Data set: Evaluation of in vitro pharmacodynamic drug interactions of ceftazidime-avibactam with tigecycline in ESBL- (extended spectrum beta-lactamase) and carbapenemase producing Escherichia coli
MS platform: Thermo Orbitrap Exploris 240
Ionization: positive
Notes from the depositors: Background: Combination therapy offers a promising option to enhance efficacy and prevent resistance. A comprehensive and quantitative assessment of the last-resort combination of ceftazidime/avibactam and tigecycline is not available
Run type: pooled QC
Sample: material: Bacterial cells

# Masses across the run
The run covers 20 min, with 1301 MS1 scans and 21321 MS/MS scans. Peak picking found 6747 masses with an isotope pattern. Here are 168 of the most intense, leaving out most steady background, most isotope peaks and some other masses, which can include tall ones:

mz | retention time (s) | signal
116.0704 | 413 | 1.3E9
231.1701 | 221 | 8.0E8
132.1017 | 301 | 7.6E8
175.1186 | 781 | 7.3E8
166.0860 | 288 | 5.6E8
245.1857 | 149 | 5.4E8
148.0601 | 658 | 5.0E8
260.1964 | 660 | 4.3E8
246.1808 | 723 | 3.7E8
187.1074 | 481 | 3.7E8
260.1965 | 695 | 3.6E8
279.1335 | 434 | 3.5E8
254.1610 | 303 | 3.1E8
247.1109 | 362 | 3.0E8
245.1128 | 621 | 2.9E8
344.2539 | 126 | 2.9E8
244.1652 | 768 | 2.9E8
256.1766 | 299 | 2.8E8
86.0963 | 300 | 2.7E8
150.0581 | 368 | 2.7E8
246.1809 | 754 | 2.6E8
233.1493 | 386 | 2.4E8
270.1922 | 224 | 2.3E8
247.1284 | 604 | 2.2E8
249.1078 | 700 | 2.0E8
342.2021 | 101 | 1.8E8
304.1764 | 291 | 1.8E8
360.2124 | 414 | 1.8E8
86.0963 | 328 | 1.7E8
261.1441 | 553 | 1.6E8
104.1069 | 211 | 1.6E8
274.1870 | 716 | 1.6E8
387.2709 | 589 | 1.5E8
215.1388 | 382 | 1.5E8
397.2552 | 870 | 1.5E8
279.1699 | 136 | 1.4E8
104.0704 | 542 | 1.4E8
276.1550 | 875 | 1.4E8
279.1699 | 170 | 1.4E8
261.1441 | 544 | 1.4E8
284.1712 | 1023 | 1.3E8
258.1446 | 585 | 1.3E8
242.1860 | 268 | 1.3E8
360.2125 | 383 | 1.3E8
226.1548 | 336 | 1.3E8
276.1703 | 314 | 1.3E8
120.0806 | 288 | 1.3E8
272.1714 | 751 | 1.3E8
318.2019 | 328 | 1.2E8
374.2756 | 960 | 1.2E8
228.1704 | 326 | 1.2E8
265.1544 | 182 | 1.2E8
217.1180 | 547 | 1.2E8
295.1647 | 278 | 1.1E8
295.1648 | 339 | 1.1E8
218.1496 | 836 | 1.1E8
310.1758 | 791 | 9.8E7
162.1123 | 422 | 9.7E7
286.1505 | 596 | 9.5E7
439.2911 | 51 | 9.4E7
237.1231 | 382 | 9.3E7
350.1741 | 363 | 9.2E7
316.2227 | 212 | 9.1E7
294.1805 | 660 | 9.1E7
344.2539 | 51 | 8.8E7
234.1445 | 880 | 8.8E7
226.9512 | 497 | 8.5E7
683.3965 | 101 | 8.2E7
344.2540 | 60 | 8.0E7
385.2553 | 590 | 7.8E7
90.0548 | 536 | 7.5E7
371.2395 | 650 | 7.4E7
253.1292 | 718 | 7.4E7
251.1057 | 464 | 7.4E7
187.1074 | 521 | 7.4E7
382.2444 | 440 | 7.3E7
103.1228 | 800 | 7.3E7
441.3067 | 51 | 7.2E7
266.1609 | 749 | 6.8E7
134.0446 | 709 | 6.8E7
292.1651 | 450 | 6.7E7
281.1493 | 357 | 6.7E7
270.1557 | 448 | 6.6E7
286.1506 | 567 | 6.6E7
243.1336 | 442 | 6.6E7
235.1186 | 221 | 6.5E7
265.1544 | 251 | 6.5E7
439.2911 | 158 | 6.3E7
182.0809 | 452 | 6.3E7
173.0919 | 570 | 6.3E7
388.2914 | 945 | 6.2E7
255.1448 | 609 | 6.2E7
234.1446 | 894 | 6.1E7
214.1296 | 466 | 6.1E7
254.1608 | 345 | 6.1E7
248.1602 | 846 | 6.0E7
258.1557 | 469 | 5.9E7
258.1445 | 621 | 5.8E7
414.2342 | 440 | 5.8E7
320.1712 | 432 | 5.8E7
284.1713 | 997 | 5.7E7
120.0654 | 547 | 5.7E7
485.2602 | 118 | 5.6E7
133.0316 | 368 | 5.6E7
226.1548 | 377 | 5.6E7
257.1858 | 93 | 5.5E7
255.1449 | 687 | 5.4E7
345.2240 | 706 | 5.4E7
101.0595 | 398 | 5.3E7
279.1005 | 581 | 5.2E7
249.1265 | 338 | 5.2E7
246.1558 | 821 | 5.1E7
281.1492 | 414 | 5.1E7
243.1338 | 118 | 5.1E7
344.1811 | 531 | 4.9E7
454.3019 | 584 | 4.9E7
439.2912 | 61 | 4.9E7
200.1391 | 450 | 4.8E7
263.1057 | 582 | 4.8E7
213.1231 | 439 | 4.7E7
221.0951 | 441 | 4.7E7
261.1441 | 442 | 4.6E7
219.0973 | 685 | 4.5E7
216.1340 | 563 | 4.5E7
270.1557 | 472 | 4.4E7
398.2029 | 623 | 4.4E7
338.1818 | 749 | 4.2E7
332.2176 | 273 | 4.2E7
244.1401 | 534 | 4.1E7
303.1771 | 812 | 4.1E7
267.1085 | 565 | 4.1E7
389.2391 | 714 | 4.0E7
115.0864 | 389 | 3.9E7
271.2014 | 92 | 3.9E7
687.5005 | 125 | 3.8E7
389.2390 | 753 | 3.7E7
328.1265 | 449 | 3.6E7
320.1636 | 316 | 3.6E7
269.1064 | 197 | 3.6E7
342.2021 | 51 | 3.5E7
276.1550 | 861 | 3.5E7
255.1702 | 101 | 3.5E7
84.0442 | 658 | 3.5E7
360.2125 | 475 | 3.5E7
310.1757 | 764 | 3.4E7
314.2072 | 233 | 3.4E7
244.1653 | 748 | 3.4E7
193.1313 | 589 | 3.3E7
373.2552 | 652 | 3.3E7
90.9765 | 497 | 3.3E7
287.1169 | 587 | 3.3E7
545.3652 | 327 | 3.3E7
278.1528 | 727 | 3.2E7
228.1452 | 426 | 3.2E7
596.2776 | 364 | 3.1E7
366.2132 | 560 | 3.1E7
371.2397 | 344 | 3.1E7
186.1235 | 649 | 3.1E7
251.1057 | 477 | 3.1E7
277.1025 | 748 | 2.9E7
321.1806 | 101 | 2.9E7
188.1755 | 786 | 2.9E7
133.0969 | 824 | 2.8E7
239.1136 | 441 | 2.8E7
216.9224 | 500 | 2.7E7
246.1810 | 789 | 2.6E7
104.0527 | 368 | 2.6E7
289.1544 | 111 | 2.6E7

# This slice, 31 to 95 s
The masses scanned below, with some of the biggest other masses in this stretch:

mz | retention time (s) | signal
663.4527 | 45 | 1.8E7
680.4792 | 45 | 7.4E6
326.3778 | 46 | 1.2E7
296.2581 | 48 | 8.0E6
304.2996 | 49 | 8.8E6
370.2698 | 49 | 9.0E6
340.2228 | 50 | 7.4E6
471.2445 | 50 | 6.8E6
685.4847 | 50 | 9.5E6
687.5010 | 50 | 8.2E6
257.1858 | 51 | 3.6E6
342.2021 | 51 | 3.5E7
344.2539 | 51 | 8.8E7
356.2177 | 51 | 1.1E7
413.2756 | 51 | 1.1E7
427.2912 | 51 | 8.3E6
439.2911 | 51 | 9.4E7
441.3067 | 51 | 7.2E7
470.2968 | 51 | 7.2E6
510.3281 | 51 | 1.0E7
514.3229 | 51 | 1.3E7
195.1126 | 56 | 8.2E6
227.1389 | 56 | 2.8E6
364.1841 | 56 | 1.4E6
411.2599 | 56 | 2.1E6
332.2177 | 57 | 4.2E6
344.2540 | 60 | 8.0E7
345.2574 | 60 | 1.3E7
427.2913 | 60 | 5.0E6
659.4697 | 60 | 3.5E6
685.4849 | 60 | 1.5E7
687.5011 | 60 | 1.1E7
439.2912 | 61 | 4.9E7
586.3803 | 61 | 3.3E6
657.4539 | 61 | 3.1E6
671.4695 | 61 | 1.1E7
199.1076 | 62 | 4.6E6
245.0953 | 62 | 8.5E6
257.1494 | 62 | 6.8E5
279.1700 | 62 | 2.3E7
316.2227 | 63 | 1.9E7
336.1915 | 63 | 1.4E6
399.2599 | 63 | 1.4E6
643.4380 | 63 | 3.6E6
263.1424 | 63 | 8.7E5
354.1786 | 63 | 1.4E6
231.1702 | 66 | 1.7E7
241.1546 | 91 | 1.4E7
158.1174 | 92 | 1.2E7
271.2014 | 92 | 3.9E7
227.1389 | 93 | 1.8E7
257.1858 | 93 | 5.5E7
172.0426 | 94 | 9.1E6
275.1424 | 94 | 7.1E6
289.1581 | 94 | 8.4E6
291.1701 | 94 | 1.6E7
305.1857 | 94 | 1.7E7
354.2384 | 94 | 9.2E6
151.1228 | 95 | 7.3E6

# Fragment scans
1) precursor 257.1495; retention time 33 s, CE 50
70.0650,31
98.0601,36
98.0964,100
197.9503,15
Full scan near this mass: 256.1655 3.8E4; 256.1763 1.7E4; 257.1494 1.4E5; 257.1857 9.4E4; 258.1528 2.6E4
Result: Ion C12H21N2O4+, likely [M+H]+ of C12H20N2O4; structure open. Likely class: Carboxylic acids and derivatives.
Fragment ions:
70.0650 C4H8N+ loss of C8H13NO4
98.0601 C5H8NO+ loss of C7H13NO3
98.0964 C6H12N+ loss of C6H9NO4
Candidates for C12H20N2O4 [M+H]+, with the chance of each:
CCC(C)C(NC(=O)CN1CCCC1=O)C(=O)O, p=0.10
CC(C)CC(NC(=O)C1CCCN1C=O)C(=O)O (in silico), p=0.06
CCC(C)C(NC(=O)C1CCCN1C=O)C(=O)O (in silico), p=0.05
CC(C)CC(NC(=O)CN1CCCC1=O)C(=O)O, p=0.03
not listed, p=0.76

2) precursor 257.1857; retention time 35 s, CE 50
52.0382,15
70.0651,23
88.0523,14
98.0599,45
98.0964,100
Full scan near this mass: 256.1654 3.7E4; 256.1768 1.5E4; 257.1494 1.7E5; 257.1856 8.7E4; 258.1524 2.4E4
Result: Ion C13H25N2O3+, likely [M+H]+ of C13H24N2O3; structure open. The spectrum may be mixed.
Fragment ions:
70.0651 C4H8N+ loss of C9H17NO3
98.0599 C5H8NO+ loss of C8H17NO2
98.0964 C6H12N+ loss of C7H13NO3

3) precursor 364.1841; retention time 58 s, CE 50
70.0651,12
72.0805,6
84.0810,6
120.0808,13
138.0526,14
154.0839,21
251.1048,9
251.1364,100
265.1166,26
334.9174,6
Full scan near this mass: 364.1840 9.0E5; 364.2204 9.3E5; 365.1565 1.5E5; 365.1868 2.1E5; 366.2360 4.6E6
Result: Ion C16H27N3NaO5+, likely [M+Na]+ of C16H27N3O5; structure open.
Fragment ions:
70.0651 C4H8N+
72.0805 C4H10N+
84.0810 C5H10N+
120.0808 C8H10N+
138.0526 C5H9NNaO2+
154.0839 C6H13NNaO2+
251.1364 C11H20N2NaO3+ loss of C5H7NO2
265.1166 C11H18N2NaO4+ loss of C5H9NO

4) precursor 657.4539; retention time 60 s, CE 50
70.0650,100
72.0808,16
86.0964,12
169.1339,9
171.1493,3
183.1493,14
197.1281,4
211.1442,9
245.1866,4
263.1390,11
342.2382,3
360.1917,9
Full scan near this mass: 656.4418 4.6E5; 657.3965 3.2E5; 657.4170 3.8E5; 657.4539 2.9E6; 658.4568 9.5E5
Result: C32H61N6O8+ fits the precursor's mass; [M+H]+ of C32H60N6O8. Structure not assigned.
Fragment ions:
70.0650 C4H8N+
72.0808 C4H10N+
86.0964 C5H12N+
169.1339 C9H17N2O+
183.1493 C10H19N2O+
197.1281 C10H17N2O2+
211.1442 C11H19N2O2+
263.1390 C14H19N2O3+
360.1917 C19H26N3O4+

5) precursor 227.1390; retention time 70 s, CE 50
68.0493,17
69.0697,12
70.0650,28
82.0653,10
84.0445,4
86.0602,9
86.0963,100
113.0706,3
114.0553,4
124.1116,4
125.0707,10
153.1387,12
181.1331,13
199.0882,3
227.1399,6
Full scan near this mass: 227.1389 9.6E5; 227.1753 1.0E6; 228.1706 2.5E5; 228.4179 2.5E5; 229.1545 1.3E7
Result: Ion C11H19N2O3+, likely [M+H]+ of C11H18N2O3; structure open. Likely class: Carboxylic acids and derivatives. The spectrum may be mixed.
Fragment ions:
68.0493 C4H6N+ loss of C7H13NO3
69.0697 C5H9+ loss of C6H10N2O3
70.0650 C4H8N+ loss of C7H11NO3
82.0653 C5H8N+ loss of C6H11NO3
86.0602 C4H8NO+ loss of C7H11NO2
86.0963 C5H12N+ loss of C6H7NO3
114.0553 C5H8NO2+ loss of C6H11NO
125.0707 C6H9N2O+ loss of C5H10O2
153.1387 C9H17N2+ loss of C2H2O3
181.1331 C10H17N2O+ loss of CH2O2
227.1399 C11H19N2O3+ precursor
Candidates for C11H18N2O3 [M+H]+, with the chance of each:
CCC(C)C1NC(=O)C2C(O)CCN2C1=O, p=0.08
CCC(C)C1NC(=O)C2CCC(O)N2C1=O, p=0.05
cyclo(2-Hydroxy-Pro-Leu), CC(C)CC1NC(=O)C2(O)CCCN2C1=O, p=0.04
Staphyloamide A, CCC(C)C1NC(=O)C2(O)CCCN2C1=O, p=0.04
CC(C)CC1NC(=O)C2C(O)CCN2C1=O, p=0.03
not listed, p=0.76

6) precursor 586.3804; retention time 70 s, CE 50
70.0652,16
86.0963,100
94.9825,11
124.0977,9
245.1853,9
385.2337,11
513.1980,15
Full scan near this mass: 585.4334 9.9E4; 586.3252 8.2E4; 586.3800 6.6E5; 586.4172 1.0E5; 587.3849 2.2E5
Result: Tentative composition C28H52N5O8+.
Fragment ions:
70.0652 C4H8N+
86.0963 C5H12N+
245.1853 C12H25N2O3+
385.2337 C19H33N2O6+

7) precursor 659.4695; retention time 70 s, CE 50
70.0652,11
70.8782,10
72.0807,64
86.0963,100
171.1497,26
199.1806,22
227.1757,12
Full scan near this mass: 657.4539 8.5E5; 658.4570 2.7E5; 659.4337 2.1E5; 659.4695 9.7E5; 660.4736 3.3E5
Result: Tentative composition C32H63N6O8+.
Fragment ions:
70.0652 C4H8N+
72.0807 C4H10N+
86.0963 C5H12N+
171.1497 C9H19N2O+
199.1806 C11H23N2O+
227.1757 C12H23N2O2+
Candidates for C16H31N3O4 [2M+H]+, with the chance of each:
Val-Leu-Val, CC(C)CC(NC(=O)C(N)C(C)C)C(=O)NC(C(=O)O)C(C)C, p=0.18
Val-Val-Ile, CCC(C)C(NC(=O)C(NC(=O)C(N)C(C)C)C(C)C)C(=O)O, p=0.08
Val-Ile-Val, CCC(C)C(NC(=O)C(N)C(C)C)C(=O)NC(C(=O)O)C(C)C, p=0.05
Val-Val-Leu, CC(C)CC(NC(=O)C(NC(=O)C(N)C(C)C)C(C)C)C(=O)O, p=0.04
not listed, p=0.65

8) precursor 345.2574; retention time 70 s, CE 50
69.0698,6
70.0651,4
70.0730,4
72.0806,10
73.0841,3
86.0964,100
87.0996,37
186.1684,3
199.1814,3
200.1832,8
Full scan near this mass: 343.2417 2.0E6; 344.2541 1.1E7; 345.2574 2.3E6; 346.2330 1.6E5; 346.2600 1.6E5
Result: Tentatively Leu-Ile-Val, CCC(C)C(NC(=O)C(N)CC(C)C)C(=O)NC(C(=O)O)C(C)C or a related isomer (C17H33N3O4, [M+H]+). The selected precursor is its M+1 isotope peak.

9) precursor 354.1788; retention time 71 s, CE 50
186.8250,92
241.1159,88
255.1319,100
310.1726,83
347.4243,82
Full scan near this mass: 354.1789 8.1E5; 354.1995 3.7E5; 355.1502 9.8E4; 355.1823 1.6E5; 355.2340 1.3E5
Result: Ion formula C15H29KN3O4+; adduct and structure open. Another ion of the same compound would help confirm this.

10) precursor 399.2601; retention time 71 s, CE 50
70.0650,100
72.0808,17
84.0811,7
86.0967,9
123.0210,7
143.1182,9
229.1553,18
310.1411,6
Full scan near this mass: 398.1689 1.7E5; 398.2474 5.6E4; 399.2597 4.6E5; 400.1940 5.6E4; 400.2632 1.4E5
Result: Tentatively CCC(C)C(NC(=O)C1CCCN1C(=O)C(NC(=O)C(C)N)C(C)C)C(=O)O or a related isomer (C19H34N4O5, [M+H]+).
Fragment ions:
70.0650 C4H8N+
72.0808 C4H10N+
84.0811 C5H10N+
86.0967 C5H12N+
143.1182 C7H15N2O+
229.1553 C11H21N2O3+ loss of C8H14N2O2
Candidates for C19H34N4O5 [M+H]+, with the chance of each:
CCC(C)C(NC(=O)C1CCCN1C(=O)C(NC(=O)C(C)N)C(C)C)C(=O)O, p=0.19
CC(C)CC(NC(=O)C1CCCN1C(=O)C(NC(=O)C(C)N)C(C)C)C(=O)O (in silico), p=0.03
not listed, p=0.78

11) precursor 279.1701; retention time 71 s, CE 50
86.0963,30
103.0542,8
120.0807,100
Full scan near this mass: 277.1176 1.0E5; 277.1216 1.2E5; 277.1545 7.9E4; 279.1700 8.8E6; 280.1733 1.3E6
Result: Tentatively H-Phe-Leu-OH, CC(C)CC(NC(=O)C(N)Cc1ccccc1)C(=O)O or a related isomer (C15H22N2O3, [M+H]+). Likely class: Carboxylic acids and derivatives.
Fragment ions:
86.0963 C5H12N+ loss of C10H11NO3
103.0542 C8H7+ loss of C7H16N2O3
120.0807 C8H10N+ loss of C7H13NO3

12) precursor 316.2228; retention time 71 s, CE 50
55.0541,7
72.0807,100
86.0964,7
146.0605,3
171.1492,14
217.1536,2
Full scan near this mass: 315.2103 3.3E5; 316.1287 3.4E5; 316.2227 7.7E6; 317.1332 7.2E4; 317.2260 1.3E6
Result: [M+H]+ of C15H29N3O4; probably CC(C)C(N)C(=O)NC(C(=O)NC(C(=O)O)C(C)C)C(C)C or a near isomer.
Fragment ions:
55.0541 C4H7+
72.0807 C4H10N+
86.0964 C5H12N+
171.1492 C9H19N2O+ loss of C6H11NO3

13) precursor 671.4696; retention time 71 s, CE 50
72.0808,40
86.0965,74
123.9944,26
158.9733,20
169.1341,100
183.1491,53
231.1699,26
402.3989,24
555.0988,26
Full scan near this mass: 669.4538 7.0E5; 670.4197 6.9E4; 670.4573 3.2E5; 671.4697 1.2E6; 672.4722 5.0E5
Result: Small ions: 86.0965 C5H12N+, 72.0808 C4H10N+. Formula: undetermined. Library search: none.

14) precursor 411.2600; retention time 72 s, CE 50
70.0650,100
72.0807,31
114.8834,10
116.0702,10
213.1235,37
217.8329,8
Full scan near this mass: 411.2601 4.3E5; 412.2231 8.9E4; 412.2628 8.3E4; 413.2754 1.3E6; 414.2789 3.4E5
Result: Tentatively CC(C)C(N)C(=O)NC(C(=O)N1CCCC1C(=O)N1CCCC1C(=O)O)C(C)C or a related isomer (C20H34N4O5, [M+H]+).
Fragment ions:
70.0650 C4H8N+
72.0807 C4H10N+
116.0702 C5H10NO2+
213.1235 C10H17N2O3+ loss of C10H18N2O2
Candidates for C20H34N4O5 [M+H]+, with the chance of each:
CC(C)C(N)C(=O)NC(C(=O)N1CCCC1C(=O)N1CCCC1C(=O)O)C(C)C, p=0.48
not listed, p=0.52

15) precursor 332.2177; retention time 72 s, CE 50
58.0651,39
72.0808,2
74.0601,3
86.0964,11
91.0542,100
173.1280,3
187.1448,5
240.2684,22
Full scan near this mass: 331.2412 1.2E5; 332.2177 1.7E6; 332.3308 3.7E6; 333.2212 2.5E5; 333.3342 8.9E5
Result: Ion C15H30N3O5+, likely [M+H]+ of C15H29N3O5; structure open. Likely class: Carboxylic acids and derivatives. A better scan would help confirm this. The spectrum may be mixed.
Fragment ions:
58.0651 C3H8N+
86.0964 C5H12N+
91.0542 C7H7+
187.1448 C9H19N2O2+ loss of C6H11NO3

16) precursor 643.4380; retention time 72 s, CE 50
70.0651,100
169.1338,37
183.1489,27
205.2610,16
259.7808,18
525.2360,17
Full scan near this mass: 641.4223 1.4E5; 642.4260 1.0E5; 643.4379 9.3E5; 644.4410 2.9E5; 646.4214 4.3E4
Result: Small ions: 169.1338 C9H17N2O+, 70.0651 C4H8N+. Formula candidates: C31H59N6O8+, score 0.18. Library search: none.

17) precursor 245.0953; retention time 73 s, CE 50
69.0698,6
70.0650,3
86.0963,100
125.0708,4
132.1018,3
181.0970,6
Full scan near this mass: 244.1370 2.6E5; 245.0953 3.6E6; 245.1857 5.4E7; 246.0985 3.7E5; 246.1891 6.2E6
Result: Ion C10H17N2O3S+, likely [M+H]+ of C10H16N2O3S; structure open. Likely class: Carboxylic acids and derivatives. The spectrum may be mixed.
Fragment ions:
69.0698 C5H9+ loss of C5H8N2O3S
86.0963 C5H12N+ loss of C5H5NO3S
181.0970 C9H13N2O2+ loss of CH4OS
Candidates for C10H16N2O3S [M+H]+, with the chance of each:
Cyclo(L-Pro-OMet), C[S+]([O-])CCC1NC(=O)C2CCCN2C1=O, p=0.15
not listed, p=0.85

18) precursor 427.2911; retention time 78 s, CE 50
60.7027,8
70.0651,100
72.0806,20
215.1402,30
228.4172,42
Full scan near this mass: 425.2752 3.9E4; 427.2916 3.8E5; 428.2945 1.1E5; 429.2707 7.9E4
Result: Ion C21H39N4O5+, likely [M+H]+ of C21H38N4O5; structure open. Likely class: Polypeptides.
Fragment ions:
70.0651 C4H8N+
72.0806 C4H10N+

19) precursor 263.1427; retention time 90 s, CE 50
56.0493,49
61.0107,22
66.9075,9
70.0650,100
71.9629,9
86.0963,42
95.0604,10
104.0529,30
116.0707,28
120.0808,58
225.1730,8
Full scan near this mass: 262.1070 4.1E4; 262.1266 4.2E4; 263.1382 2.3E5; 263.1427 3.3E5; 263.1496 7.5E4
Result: Ion C11H23N2O3S+, likely [M+H]+ of C11H22N2O3S; structure open. Likely class: Carboxylic acids and derivatives.
Fragment ions:
56.0493 C3H6N+
61.0107 C2H5S+
70.0650 C4H8N+ loss of C7H15NO3S
86.0963 C5H12N+ loss of C6H11NO3S
95.0604 C5H7N2+
104.0529 C4H10NS+ loss of C7H13NO3
116.0707 C5H10NO2+ loss of C6H13NOS
120.0808 C8H10N+
Candidates for C11H22N2O3S [M+H]+, with the chance of each:
methionylisoleucine, CCC(C)C(NC(=O)C(N)CCSC)C(=O)O, p=0.42
not listed, p=0.58

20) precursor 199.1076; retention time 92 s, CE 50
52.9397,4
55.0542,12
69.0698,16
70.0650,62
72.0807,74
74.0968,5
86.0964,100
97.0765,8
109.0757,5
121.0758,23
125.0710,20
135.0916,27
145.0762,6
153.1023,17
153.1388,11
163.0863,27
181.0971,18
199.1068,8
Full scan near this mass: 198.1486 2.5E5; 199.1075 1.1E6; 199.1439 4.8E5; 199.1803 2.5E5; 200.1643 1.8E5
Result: Ion C9H15N2O3+, likely [M+H]+ of C9H14N2O3; structure open.
Fragment ions:
55.0542 C4H7+ loss of C5H8N2O3
69.0698 C5H9+ loss of C4H6N2O3
70.0650 C4H8N+ loss of C5H7NO3
72.0807 C4H10N+ loss of C5H5NO3
74.0968 C4H12N+ loss of C5H3NO3
86.0964 C5H12N+ loss of C4H3NO3
97.0765 C5H9N2+ loss of C4H6O3
109.0757 C6H9N2+ loss of C3H6O3
121.0758 C7H9N2+ loss of C2H6O3
125.0710 C6H9N2O+ loss of C3H6O2
135.0916 C8H11N2+ loss of CH2O2 + H2O
145.0762 C9H9N2+ loss of 3 H2O
153.1023 C8H13N2O+ loss of CH2O2
163.0863 C9H11N2O+ loss of 2 H2O
181.0971 C9H13N2O2+ loss of H2O
199.1068 C9H15N2O3+ precursor

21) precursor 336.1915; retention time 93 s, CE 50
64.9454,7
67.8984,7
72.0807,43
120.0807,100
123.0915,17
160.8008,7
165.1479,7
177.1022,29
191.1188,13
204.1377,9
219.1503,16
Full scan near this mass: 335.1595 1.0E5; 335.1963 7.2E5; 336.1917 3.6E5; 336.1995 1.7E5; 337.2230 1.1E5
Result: Ion C17H26N3O4+, likely [M+H]+ of C17H25N3O4; structure open.
Fragment ions:
72.0807 C4H10N+
120.0807 C8H10N+
123.0915 C7H11N2+
177.1022 C10H13N2O+ loss of C7H13NO3
204.1377 C13H18NO+ loss of C4H8N2O3

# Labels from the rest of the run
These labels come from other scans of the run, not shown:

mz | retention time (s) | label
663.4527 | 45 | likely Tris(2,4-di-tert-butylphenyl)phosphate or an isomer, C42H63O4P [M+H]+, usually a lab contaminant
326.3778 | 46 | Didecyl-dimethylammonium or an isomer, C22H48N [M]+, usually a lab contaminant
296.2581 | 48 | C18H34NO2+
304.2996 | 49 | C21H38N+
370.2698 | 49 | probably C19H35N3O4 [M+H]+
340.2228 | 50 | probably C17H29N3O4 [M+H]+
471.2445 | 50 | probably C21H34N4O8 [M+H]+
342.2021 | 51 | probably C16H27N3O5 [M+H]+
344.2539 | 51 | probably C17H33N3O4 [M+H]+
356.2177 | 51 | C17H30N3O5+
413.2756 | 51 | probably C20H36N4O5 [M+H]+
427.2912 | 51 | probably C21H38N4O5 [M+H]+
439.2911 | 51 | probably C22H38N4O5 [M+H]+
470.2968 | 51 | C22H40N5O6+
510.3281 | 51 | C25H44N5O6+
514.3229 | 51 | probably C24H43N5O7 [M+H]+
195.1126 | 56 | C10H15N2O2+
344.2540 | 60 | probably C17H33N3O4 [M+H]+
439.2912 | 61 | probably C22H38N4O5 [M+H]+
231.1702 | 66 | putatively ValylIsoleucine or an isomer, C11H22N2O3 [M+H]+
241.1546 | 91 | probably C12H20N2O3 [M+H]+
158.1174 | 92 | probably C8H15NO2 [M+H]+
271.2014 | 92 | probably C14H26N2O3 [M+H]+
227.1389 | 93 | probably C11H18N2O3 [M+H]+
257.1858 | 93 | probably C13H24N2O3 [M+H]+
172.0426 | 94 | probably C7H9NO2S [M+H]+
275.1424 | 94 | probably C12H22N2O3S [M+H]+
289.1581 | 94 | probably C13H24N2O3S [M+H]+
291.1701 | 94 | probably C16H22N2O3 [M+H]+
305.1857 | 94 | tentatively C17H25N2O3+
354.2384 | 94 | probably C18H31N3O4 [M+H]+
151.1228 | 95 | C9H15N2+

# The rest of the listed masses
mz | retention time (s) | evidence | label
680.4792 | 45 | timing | probably [M+NH4]+ of the molecule that gives 663.4527 (likely Tris(2,4-di-tert-butylphenyl)phosphate or an isomer), usually a lab contaminant
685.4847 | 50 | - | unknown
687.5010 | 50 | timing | probably [2M+H]+ of the molecule that gives 344.2539 (C17H33N3O4)
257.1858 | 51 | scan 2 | probably C13H24N2O3 [M+H]+ (the spectrum may be mixed)
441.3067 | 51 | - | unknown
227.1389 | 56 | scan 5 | probably C11H18N2O3 [M+H]+ (the spectrum may be mixed)
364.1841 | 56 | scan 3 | probably C16H27N3O5 [M+Na]+
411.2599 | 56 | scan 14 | tentatively CC(C)C(N)C(=O)NC(C(=O)N1CCCC1C(=O)N1CCCC1C(=O)O)C(C)C or an isomer, C20H34N4O5 [M+H]+
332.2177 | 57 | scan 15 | probably C15H29N3O5 [M+H]+ (the spectrum may be mixed)
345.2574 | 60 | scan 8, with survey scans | probably an isotope peak of 344.2540
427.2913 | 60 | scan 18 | probably C21H38N4O5 [M+H]+
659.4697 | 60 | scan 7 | tentatively C32H63N6O8+
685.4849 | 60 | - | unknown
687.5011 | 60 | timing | probably [2M+H]+ of the molecule that gives 344.2540 (C17H33N3O4)
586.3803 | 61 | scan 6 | tentatively C28H52N5O8+
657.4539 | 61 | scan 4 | probably C32H60N6O8 [M+H]+
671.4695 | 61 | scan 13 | unknown
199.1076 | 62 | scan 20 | probably C9H14N2O3 [M+H]+
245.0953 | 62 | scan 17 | probably C10H16N2O3S [M+H]+ (the spectrum may be mixed)
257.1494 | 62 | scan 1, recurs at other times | probably C12H20N2O4 [M+H]+ (perhaps background, or a peak's tail)
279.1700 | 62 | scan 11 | tentatively H-Phe-Leu-OH or an isomer, C15H22N2O3 [M+H]+
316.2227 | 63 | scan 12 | likely CC(C)C(N)C(=O)NC(C(=O)NC(C(=O)O)C(C)C)C(C)C or an isomer, C15H29N3O4 [M+H]+
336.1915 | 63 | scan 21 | probably C17H25N3O4 [M+H]+
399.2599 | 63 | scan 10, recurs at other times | tentatively CCC(C)C(NC(=O)C1CCCN1C(=O)C(NC(=O)C(C)N)C(C)C)C(=O)O or an isomer, C19H34N4O5 [M+H]+ (perhaps background, or a peak's tail)
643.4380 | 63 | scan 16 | unknown
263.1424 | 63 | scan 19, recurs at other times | probably C11H22N2O3S [M+H]+ (perhaps background, or a peak's tail)
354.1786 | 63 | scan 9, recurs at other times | probably C15H29KN3O4+ (perhaps background, or a peak's tail)

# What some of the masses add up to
- At 45 s, 2 masses probably come from one molecule, likely Tris(2,4-di-tert-butylphenyl)phosphate or an isomer (C42H63O4P), usually a lab contaminant: 663.4527 [M+H]+ and 680.4792 [M+NH4]+.
- At 51 s, 2 masses probably come from one molecule, C17H33N3O4: 344.2539 [M+H]+ and 687.5010 [2M+H]+.
- At 60 s, 2 masses probably come from one molecule, C17H33N3O4: 344.2540 [M+H]+ and 687.5011 [2M+H]+.